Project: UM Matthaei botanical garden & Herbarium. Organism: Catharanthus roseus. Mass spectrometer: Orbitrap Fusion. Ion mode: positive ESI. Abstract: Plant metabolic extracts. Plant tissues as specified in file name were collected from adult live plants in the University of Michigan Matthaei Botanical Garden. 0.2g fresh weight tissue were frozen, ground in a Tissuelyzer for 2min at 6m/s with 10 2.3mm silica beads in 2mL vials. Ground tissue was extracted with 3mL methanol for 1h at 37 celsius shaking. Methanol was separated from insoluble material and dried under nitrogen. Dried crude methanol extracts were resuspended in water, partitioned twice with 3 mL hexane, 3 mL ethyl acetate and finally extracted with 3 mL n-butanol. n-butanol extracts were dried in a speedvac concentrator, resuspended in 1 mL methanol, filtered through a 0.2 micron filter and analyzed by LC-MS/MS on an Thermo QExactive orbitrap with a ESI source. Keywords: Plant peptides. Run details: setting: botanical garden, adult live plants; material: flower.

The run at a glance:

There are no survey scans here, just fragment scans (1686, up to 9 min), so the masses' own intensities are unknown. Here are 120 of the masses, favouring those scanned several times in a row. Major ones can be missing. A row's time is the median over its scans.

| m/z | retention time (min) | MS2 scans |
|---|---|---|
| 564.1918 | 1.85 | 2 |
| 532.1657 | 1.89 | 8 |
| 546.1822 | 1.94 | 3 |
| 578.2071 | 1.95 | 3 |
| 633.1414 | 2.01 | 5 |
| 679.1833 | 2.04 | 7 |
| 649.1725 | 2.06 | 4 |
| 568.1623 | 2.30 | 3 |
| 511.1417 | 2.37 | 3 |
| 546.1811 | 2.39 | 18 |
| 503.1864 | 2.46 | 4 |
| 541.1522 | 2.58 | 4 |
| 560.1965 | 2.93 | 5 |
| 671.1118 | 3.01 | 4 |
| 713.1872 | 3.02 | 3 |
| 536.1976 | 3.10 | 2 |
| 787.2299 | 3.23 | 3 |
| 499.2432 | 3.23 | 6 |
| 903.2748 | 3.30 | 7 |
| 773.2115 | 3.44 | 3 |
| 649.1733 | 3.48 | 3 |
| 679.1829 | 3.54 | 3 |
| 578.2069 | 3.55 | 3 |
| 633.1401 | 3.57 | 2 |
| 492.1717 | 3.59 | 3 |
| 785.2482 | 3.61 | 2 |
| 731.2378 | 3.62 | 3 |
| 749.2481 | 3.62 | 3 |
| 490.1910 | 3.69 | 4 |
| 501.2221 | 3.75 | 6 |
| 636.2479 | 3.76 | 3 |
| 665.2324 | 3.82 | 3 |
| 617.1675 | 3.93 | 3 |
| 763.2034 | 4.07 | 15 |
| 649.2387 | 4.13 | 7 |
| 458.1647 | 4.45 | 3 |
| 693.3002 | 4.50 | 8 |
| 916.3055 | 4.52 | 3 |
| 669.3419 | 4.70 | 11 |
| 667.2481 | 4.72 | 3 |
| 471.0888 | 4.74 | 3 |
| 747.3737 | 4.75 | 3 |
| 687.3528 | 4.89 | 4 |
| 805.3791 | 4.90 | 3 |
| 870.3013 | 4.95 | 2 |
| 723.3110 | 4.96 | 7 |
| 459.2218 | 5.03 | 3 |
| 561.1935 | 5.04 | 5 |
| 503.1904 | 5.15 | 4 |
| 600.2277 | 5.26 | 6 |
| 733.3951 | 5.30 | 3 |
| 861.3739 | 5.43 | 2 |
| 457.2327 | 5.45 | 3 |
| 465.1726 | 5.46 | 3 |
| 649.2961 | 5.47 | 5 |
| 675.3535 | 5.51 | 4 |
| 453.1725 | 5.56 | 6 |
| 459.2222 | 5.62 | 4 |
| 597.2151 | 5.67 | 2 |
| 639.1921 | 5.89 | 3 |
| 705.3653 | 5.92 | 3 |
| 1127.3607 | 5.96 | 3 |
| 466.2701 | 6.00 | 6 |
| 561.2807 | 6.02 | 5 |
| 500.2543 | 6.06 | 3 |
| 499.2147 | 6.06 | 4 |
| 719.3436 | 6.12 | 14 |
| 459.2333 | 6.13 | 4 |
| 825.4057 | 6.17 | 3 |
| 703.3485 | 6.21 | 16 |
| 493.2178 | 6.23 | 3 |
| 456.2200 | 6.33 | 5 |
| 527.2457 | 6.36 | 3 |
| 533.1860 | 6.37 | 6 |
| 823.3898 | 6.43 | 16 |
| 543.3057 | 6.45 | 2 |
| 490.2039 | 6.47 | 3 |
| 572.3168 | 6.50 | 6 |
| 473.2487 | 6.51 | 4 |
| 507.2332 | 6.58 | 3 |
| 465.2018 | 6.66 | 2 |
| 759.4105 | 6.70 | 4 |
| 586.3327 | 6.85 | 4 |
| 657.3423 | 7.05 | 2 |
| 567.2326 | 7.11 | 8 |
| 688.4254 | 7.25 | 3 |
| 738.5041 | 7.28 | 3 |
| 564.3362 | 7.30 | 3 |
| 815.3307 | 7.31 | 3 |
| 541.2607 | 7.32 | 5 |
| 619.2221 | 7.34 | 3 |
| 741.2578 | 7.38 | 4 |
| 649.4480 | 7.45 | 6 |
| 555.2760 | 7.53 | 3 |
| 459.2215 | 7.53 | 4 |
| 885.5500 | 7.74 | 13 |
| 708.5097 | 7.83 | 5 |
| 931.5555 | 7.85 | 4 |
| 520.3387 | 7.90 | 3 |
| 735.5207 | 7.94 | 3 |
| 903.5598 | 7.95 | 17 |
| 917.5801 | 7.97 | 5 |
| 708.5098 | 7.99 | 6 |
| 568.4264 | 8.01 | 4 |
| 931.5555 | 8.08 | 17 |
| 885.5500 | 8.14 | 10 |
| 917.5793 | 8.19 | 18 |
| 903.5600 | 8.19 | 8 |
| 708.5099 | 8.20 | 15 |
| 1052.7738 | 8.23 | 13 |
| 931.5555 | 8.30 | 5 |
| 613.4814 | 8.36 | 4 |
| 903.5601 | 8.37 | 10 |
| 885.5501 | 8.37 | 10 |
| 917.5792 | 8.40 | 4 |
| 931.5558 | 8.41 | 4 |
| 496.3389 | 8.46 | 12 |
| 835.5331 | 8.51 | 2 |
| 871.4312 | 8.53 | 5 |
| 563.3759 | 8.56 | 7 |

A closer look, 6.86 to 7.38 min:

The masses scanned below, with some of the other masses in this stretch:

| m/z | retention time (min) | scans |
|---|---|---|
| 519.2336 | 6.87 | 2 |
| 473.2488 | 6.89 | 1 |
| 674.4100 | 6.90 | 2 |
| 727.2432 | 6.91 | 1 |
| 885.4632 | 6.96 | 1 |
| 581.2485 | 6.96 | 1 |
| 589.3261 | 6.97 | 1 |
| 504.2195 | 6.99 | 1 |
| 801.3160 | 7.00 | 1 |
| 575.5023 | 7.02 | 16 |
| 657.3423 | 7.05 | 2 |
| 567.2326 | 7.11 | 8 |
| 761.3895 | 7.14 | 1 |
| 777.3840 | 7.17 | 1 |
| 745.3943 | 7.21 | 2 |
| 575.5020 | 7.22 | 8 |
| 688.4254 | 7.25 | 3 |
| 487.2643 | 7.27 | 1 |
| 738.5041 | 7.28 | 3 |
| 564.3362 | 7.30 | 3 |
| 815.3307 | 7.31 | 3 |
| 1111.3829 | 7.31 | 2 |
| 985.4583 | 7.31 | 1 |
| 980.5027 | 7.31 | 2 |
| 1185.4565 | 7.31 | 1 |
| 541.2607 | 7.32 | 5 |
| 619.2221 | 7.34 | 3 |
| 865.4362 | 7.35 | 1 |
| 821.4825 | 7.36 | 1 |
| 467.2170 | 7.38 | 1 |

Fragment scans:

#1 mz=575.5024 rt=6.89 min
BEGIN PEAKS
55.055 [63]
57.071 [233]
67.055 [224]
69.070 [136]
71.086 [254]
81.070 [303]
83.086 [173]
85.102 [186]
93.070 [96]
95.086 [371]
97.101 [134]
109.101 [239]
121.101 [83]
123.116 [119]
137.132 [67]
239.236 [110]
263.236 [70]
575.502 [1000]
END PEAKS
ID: Likely formula C37H68O5 ([M+H-H2O]+, ion C37H67O4+).

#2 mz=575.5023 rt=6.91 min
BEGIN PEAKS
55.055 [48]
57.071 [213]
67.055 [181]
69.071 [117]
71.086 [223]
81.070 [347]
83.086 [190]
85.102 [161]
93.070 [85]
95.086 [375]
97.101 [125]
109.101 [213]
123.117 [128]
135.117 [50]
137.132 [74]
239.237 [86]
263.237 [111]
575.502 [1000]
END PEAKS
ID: Likely formula C37H68O5 ([M+H-H2O]+, ion C37H67O4+).

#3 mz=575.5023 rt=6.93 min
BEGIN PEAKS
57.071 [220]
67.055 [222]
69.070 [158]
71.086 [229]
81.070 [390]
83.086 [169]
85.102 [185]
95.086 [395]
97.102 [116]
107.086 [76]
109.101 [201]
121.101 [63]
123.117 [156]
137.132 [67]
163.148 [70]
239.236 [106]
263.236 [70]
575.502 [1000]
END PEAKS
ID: Likely formula C37H68O5 ([M+H-H2O]+, ion C37H67O4+).

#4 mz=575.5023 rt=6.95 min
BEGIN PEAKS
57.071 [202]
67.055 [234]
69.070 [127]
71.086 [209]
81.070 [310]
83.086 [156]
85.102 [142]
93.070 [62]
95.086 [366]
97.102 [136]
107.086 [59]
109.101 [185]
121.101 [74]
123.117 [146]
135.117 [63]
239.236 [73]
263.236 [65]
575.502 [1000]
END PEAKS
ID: Likely formula C37H68O5 ([M+H-H2O]+, ion C37H67O4+). Class: Glycerolipids.

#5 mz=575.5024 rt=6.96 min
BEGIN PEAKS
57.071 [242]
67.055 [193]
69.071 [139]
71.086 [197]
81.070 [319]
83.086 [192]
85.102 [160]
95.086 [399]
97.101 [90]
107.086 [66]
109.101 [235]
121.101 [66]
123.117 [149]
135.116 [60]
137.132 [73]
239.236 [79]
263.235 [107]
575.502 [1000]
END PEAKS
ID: Likely formula C37H68O5 ([M+H-H2O]+, ion C37H67O4+).

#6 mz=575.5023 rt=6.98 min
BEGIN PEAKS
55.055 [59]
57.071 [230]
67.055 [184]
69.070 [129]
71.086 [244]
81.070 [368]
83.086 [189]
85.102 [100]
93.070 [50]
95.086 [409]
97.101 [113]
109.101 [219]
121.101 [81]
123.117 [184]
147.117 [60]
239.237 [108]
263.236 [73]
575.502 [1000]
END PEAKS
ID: Likely formula C37H68O5 ([M+H-H2O]+, ion C37H67O4+). Class: Glycerolipids.

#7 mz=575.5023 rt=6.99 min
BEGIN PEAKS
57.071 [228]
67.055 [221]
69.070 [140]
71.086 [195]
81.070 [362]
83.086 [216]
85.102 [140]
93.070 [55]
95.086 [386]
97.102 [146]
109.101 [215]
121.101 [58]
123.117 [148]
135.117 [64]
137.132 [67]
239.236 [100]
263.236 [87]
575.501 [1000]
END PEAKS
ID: Likely formula C37H68O5 ([M+H-H2O]+, ion C37H67O4+).

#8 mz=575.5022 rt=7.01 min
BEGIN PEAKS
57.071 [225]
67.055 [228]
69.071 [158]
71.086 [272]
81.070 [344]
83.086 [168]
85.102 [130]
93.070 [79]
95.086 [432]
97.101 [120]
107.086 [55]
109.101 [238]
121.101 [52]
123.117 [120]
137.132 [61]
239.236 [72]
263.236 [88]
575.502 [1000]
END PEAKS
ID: Likely formula C37H68O5 ([M+H-H2O]+, ion C37H67O4+).

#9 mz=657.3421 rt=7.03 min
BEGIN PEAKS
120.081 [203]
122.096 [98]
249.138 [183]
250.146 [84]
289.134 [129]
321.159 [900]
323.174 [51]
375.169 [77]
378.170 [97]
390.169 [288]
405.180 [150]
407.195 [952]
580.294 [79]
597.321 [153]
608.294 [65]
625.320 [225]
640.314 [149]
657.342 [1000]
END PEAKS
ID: Likely formula C41H44N4O4 ([M+H]+, ion C41H45N4O4+).

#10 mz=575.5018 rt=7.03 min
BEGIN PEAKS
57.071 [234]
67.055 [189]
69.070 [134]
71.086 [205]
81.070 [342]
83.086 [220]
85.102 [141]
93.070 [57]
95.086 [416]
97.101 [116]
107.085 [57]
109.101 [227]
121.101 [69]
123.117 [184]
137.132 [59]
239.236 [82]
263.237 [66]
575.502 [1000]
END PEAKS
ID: Likely formula C37H68O5 ([M+H-H2O]+, ion C37H67O4+). Class: Glycerolipids.

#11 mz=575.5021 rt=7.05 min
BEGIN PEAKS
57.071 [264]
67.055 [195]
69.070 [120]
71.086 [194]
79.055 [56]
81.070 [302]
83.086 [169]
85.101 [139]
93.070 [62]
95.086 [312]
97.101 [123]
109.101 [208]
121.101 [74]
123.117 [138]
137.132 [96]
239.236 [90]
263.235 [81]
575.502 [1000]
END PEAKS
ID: Likely formula C37H68O5 ([M+H-H2O]+, ion C37H67O4+).

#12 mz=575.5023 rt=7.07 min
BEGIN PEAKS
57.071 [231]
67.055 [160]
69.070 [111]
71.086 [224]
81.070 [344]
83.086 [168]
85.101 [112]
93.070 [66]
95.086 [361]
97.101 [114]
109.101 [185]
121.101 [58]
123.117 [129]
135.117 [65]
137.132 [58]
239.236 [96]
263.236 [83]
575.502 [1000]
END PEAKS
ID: Likely formula C37H68O5 ([M+H-H2O]+, ion C37H67O4+).

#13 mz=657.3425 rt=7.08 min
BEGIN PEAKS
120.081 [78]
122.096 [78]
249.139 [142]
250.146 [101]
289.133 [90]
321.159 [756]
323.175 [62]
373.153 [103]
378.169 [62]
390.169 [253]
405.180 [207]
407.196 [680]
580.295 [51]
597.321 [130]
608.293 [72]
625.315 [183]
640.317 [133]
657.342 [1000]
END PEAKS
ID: Likely formula C41H44N4O4 ([M+H]+, ion C41H45N4O4+).

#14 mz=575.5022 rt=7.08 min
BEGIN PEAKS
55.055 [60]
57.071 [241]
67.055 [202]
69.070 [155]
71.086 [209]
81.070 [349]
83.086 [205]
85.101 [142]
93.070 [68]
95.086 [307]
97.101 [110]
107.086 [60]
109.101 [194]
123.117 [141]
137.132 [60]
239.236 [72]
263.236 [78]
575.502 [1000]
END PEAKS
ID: Likely formula C37H68O5 ([M+H-H2O]+, ion C37H67O4+).

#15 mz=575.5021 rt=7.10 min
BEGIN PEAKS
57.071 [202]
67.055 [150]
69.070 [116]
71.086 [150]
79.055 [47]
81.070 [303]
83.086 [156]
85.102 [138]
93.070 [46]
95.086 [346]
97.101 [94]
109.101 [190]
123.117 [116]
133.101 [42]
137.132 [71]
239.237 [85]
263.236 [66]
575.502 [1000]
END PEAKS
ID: Likely formula C37H68O5 ([M+H-H2O]+, ion C37H67O4+).

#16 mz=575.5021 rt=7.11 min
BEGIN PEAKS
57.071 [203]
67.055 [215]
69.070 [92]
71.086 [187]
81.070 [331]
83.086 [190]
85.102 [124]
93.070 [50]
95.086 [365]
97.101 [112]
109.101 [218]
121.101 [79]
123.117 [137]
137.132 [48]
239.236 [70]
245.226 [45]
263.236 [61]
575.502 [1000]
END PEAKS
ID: Likely formula C37H68O5 ([M+H-H2O]+, ion C37H67O4+).

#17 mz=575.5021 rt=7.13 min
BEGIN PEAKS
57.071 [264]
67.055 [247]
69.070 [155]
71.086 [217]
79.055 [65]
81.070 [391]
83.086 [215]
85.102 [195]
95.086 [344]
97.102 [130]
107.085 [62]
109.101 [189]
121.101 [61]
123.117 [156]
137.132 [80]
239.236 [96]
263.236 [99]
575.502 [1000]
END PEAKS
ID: Likely formula C37H68O5 ([M+H-H2O]+, ion C37H67O4+).

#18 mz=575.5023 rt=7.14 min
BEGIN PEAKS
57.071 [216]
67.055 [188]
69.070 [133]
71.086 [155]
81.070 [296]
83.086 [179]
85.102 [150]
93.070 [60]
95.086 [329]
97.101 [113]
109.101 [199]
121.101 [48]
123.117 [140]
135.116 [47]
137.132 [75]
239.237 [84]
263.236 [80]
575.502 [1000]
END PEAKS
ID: Likely formula C37H68O5 ([M+H-H2O]+, ion C37H67O4+).

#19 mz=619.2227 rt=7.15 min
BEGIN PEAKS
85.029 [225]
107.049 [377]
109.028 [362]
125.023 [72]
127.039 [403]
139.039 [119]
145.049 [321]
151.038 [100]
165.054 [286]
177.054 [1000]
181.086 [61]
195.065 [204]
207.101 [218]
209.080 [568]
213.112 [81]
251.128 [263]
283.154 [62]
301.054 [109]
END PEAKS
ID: Formula C27H38O16 ([M+H]+), rings plus double bonds: 9. No structure assigned.

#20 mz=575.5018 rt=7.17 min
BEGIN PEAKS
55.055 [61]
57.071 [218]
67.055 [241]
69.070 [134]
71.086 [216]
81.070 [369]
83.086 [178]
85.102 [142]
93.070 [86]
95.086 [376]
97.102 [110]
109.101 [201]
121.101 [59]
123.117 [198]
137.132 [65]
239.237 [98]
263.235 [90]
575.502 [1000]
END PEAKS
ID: Likely formula C37H68O5 ([M+H-H2O]+, ion C37H67O4+).

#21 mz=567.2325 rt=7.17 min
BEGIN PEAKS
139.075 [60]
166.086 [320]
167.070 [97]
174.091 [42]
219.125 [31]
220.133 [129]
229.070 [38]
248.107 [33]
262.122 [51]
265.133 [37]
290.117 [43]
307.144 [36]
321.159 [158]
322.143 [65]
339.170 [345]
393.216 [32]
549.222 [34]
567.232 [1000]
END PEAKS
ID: Ion formula probably C30H35N2O9+.

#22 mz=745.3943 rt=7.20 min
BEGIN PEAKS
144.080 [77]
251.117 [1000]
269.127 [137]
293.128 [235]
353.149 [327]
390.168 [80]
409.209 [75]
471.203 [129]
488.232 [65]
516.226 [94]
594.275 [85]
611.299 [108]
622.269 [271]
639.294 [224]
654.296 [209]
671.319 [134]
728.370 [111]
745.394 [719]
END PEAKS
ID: Neutral losses: NH3 to 728.370. By mass alone: 144.080 C10H10N+. Ranked ion formulas (unconfirmed): C45H53N4O6+ 0.11.

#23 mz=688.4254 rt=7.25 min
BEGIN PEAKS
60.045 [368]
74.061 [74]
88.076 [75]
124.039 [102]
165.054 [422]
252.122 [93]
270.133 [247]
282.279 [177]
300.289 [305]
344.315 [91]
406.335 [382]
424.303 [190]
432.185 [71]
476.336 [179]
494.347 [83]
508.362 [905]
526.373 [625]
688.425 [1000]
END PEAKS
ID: Neutral losses: C6H10O5 to 526.373, C6H12O6 to 508.362. Ion formula probably C35H62NO12+.

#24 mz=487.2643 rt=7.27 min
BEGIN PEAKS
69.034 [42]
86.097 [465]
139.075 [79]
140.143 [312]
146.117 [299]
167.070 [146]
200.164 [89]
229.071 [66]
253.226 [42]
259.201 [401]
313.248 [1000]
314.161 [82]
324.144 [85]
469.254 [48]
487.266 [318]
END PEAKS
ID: By mass alone: 140.143 C9H18N+, 86.097 C5H12N+. Ranked ion formulas (unconfirmed): C23H39N2O9+ 0.63. The first would be C23H38N2O9 as [M+H]+.

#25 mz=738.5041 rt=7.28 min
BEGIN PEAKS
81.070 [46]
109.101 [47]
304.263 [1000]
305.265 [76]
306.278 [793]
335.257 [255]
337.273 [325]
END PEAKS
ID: Likely formula C41H72NO8P ([M+H]+, ion C41H73NO8P+). Class: Glycerophospholipids.

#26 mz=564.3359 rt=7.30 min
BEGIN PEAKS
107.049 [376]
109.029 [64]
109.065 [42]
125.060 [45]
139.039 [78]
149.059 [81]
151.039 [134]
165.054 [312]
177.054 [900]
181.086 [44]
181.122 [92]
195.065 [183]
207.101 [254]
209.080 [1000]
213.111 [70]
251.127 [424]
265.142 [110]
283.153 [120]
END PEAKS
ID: Likely formula C27H46O11 ([M+NH4]+, ion C27H50NO11+).
Structure candidates for C27H46O11 [M+NH4]+, most likely first: C=CC1C(OC2OC(CO)C(O)C(O)C2O)OC=C(C(=O)OC)C1CC(OCCCC)OCCCCCC (in silico) (13%); other (87%)

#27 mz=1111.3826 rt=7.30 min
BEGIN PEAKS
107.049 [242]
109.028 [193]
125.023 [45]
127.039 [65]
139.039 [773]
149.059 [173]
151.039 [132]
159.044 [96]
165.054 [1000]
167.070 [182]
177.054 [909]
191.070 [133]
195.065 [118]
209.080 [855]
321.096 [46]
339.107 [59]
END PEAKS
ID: By mass alone: 109.028 C6H5O2+, 107.049 C7H7O+.

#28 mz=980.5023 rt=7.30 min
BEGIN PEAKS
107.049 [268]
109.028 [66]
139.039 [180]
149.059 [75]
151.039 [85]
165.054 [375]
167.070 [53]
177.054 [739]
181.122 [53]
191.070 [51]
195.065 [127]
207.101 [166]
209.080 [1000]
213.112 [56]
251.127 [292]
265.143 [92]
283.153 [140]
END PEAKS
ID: By mass alone: 109.028 C6H5O2+, 107.049 C7H7O+.

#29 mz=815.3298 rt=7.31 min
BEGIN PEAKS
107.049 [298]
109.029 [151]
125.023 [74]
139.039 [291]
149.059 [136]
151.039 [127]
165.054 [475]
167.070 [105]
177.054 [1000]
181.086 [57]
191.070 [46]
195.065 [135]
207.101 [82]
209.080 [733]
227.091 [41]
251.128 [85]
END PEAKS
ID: Composition C38H55O19+; not identified further.

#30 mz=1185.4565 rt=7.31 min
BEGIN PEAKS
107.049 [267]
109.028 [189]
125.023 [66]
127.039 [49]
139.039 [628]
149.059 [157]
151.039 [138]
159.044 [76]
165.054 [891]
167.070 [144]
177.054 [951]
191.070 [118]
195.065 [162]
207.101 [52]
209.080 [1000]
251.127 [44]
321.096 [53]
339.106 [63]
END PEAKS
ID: By mass alone: 125.023 C6H5O3+, 109.028 C6H5O2+, 107.049 C7H7O+.

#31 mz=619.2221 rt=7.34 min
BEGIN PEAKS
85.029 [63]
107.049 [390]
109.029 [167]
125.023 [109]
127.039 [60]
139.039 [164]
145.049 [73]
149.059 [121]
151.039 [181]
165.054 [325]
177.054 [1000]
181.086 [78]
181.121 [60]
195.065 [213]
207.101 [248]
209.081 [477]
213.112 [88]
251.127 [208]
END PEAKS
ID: By mass alone: 127.039 C6H7O3+, 125.023 C6H5O3+, 109.029 C6H5O2+, 107.049 C7H7O+, 85.029 C4H5O2+. Ranked ion formulas (unconfirmed): C27H39O16+ 0.86. The first would be C27H38O16 as [M+H]+.

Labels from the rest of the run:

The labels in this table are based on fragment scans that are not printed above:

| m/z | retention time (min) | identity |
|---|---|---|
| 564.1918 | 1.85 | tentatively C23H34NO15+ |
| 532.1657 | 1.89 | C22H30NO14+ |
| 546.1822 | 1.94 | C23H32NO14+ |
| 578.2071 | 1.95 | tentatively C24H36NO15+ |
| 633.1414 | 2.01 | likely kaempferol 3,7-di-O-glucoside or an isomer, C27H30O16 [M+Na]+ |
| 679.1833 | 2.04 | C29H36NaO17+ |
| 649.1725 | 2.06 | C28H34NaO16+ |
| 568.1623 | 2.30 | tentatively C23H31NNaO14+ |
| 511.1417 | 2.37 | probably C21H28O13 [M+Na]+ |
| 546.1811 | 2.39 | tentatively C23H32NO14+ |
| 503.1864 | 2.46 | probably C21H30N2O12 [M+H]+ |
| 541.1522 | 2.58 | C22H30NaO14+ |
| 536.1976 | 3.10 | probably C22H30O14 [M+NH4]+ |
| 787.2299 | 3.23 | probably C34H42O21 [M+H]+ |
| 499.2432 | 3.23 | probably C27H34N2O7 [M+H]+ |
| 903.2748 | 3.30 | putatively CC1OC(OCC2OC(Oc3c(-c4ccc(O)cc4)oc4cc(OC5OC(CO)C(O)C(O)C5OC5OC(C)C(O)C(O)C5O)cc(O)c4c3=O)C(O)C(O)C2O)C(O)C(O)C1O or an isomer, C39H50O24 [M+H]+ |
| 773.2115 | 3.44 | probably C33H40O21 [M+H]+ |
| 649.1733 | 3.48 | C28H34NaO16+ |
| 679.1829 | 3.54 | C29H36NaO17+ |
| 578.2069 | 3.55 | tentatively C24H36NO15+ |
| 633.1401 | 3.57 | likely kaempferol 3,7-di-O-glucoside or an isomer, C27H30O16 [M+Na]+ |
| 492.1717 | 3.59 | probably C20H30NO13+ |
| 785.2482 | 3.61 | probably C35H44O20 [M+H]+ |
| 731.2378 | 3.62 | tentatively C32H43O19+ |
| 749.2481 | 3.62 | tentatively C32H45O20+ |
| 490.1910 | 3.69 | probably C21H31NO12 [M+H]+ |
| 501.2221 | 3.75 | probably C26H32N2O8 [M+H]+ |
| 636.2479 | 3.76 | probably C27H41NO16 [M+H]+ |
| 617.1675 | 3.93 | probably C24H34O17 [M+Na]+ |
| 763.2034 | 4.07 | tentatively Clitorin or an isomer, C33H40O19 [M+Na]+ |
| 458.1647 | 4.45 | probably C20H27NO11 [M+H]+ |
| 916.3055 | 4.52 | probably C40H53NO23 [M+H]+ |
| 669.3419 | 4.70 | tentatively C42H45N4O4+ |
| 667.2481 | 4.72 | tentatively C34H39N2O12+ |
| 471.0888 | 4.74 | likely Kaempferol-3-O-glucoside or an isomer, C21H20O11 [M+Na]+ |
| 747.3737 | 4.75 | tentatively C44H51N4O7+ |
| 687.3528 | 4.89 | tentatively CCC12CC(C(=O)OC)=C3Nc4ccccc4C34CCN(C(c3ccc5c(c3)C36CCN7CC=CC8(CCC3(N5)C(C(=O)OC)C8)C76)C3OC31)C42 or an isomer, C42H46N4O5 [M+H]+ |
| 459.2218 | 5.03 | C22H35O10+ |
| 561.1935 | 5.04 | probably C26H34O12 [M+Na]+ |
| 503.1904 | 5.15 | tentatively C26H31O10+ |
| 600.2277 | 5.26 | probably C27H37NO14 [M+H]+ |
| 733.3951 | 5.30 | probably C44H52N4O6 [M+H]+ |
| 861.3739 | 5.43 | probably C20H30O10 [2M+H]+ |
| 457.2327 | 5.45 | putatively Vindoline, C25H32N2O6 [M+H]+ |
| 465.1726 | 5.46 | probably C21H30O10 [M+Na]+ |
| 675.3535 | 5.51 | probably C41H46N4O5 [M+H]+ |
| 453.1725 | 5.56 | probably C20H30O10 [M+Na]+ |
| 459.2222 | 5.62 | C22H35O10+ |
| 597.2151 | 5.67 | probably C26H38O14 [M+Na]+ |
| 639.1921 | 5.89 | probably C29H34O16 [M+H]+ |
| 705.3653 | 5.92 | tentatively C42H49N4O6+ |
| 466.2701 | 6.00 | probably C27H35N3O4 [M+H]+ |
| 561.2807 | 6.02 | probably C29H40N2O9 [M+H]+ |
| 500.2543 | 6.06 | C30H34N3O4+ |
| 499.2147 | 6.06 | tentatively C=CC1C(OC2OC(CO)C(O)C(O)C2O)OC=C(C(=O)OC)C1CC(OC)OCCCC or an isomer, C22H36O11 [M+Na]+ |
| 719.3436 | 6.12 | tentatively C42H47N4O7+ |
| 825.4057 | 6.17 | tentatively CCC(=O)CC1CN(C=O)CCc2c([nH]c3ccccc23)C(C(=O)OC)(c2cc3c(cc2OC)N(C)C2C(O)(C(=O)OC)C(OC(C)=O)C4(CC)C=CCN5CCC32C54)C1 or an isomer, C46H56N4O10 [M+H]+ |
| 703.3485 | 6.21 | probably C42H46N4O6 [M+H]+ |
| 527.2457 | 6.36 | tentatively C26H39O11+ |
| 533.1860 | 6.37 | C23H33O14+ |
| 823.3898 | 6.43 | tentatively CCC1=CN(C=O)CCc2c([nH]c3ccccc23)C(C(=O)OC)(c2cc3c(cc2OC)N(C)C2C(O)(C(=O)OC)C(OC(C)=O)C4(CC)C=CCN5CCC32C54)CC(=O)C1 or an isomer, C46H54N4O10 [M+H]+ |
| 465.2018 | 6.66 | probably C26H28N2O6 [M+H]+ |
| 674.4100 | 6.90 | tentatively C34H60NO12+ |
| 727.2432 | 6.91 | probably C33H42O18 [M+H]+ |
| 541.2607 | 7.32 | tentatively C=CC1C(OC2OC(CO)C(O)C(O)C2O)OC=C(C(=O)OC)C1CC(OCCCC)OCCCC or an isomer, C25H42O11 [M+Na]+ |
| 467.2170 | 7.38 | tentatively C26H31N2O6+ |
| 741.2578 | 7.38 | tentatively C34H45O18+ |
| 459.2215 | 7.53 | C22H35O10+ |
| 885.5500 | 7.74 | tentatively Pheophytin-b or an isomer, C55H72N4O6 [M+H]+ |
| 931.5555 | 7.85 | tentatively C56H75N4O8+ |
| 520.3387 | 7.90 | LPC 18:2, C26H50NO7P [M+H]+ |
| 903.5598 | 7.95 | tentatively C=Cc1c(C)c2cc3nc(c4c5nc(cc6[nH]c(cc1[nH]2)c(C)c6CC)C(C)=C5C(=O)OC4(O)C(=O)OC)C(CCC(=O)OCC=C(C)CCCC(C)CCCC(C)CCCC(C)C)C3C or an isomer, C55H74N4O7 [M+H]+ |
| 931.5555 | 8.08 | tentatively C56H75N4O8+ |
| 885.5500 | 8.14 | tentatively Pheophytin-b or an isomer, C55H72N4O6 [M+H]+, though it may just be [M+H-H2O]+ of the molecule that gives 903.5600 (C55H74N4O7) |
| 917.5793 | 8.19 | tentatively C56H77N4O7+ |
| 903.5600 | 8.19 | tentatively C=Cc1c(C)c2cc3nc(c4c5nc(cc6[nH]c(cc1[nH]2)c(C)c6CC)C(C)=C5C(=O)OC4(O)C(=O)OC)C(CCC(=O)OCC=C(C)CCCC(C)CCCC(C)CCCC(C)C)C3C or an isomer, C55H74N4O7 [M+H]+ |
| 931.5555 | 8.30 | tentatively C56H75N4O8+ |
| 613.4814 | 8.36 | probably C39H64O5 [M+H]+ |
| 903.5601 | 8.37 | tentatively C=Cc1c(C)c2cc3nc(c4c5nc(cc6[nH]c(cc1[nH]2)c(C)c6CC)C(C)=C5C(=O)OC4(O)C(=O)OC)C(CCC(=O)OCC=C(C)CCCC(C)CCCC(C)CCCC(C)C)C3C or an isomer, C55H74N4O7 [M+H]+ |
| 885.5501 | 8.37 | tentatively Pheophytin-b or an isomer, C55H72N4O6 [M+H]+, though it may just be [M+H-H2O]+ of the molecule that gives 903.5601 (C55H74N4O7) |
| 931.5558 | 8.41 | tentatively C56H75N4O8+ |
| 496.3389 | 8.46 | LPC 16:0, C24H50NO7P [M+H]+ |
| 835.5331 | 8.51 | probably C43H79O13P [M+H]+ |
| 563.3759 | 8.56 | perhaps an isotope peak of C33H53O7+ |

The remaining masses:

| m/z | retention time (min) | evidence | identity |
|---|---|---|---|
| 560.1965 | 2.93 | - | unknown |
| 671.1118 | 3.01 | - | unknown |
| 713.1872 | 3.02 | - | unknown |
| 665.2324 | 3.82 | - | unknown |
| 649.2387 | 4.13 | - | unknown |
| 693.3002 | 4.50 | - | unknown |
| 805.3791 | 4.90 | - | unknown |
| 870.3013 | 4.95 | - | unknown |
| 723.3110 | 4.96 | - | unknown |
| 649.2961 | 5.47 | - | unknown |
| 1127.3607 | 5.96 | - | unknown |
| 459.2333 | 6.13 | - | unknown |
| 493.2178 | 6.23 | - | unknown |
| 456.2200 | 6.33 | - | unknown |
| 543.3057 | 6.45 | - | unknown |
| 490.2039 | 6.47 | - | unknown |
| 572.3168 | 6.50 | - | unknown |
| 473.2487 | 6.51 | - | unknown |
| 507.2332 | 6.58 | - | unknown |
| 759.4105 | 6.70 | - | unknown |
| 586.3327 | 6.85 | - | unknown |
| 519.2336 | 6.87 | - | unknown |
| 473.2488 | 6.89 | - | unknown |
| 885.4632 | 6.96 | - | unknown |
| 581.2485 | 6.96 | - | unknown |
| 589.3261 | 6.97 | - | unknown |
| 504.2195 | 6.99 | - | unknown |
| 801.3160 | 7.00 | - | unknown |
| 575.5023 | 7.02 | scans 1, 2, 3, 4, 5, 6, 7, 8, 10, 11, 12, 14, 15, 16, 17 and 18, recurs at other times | probably C37H68O5 [M+H-H2O]+ (perhaps background, or a peak's tail) |
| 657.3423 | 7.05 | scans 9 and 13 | probably C41H44N4O4 [M+H]+ |
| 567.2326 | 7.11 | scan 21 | tentatively C30H35N2O9+ |
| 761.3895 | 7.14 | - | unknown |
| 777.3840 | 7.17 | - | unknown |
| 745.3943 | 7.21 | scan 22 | unknown |
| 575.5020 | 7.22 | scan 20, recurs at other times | probably C37H68O5 [M+H-H2O]+ (perhaps background, or a peak's tail) |
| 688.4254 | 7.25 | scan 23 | tentatively C35H62NO12+ |
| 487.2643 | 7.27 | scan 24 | unknown |
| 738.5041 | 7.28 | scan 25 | probably C41H72NO8P [M+H]+ |
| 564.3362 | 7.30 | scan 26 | probably C27H46O11 [M+NH4]+ |
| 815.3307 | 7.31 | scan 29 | C38H55O19+ |
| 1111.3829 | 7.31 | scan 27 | unknown |
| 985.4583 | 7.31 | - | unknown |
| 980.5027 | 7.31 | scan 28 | unknown |
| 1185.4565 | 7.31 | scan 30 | unknown |
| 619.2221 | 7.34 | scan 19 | probably C27H38O16 [M+H]+ |
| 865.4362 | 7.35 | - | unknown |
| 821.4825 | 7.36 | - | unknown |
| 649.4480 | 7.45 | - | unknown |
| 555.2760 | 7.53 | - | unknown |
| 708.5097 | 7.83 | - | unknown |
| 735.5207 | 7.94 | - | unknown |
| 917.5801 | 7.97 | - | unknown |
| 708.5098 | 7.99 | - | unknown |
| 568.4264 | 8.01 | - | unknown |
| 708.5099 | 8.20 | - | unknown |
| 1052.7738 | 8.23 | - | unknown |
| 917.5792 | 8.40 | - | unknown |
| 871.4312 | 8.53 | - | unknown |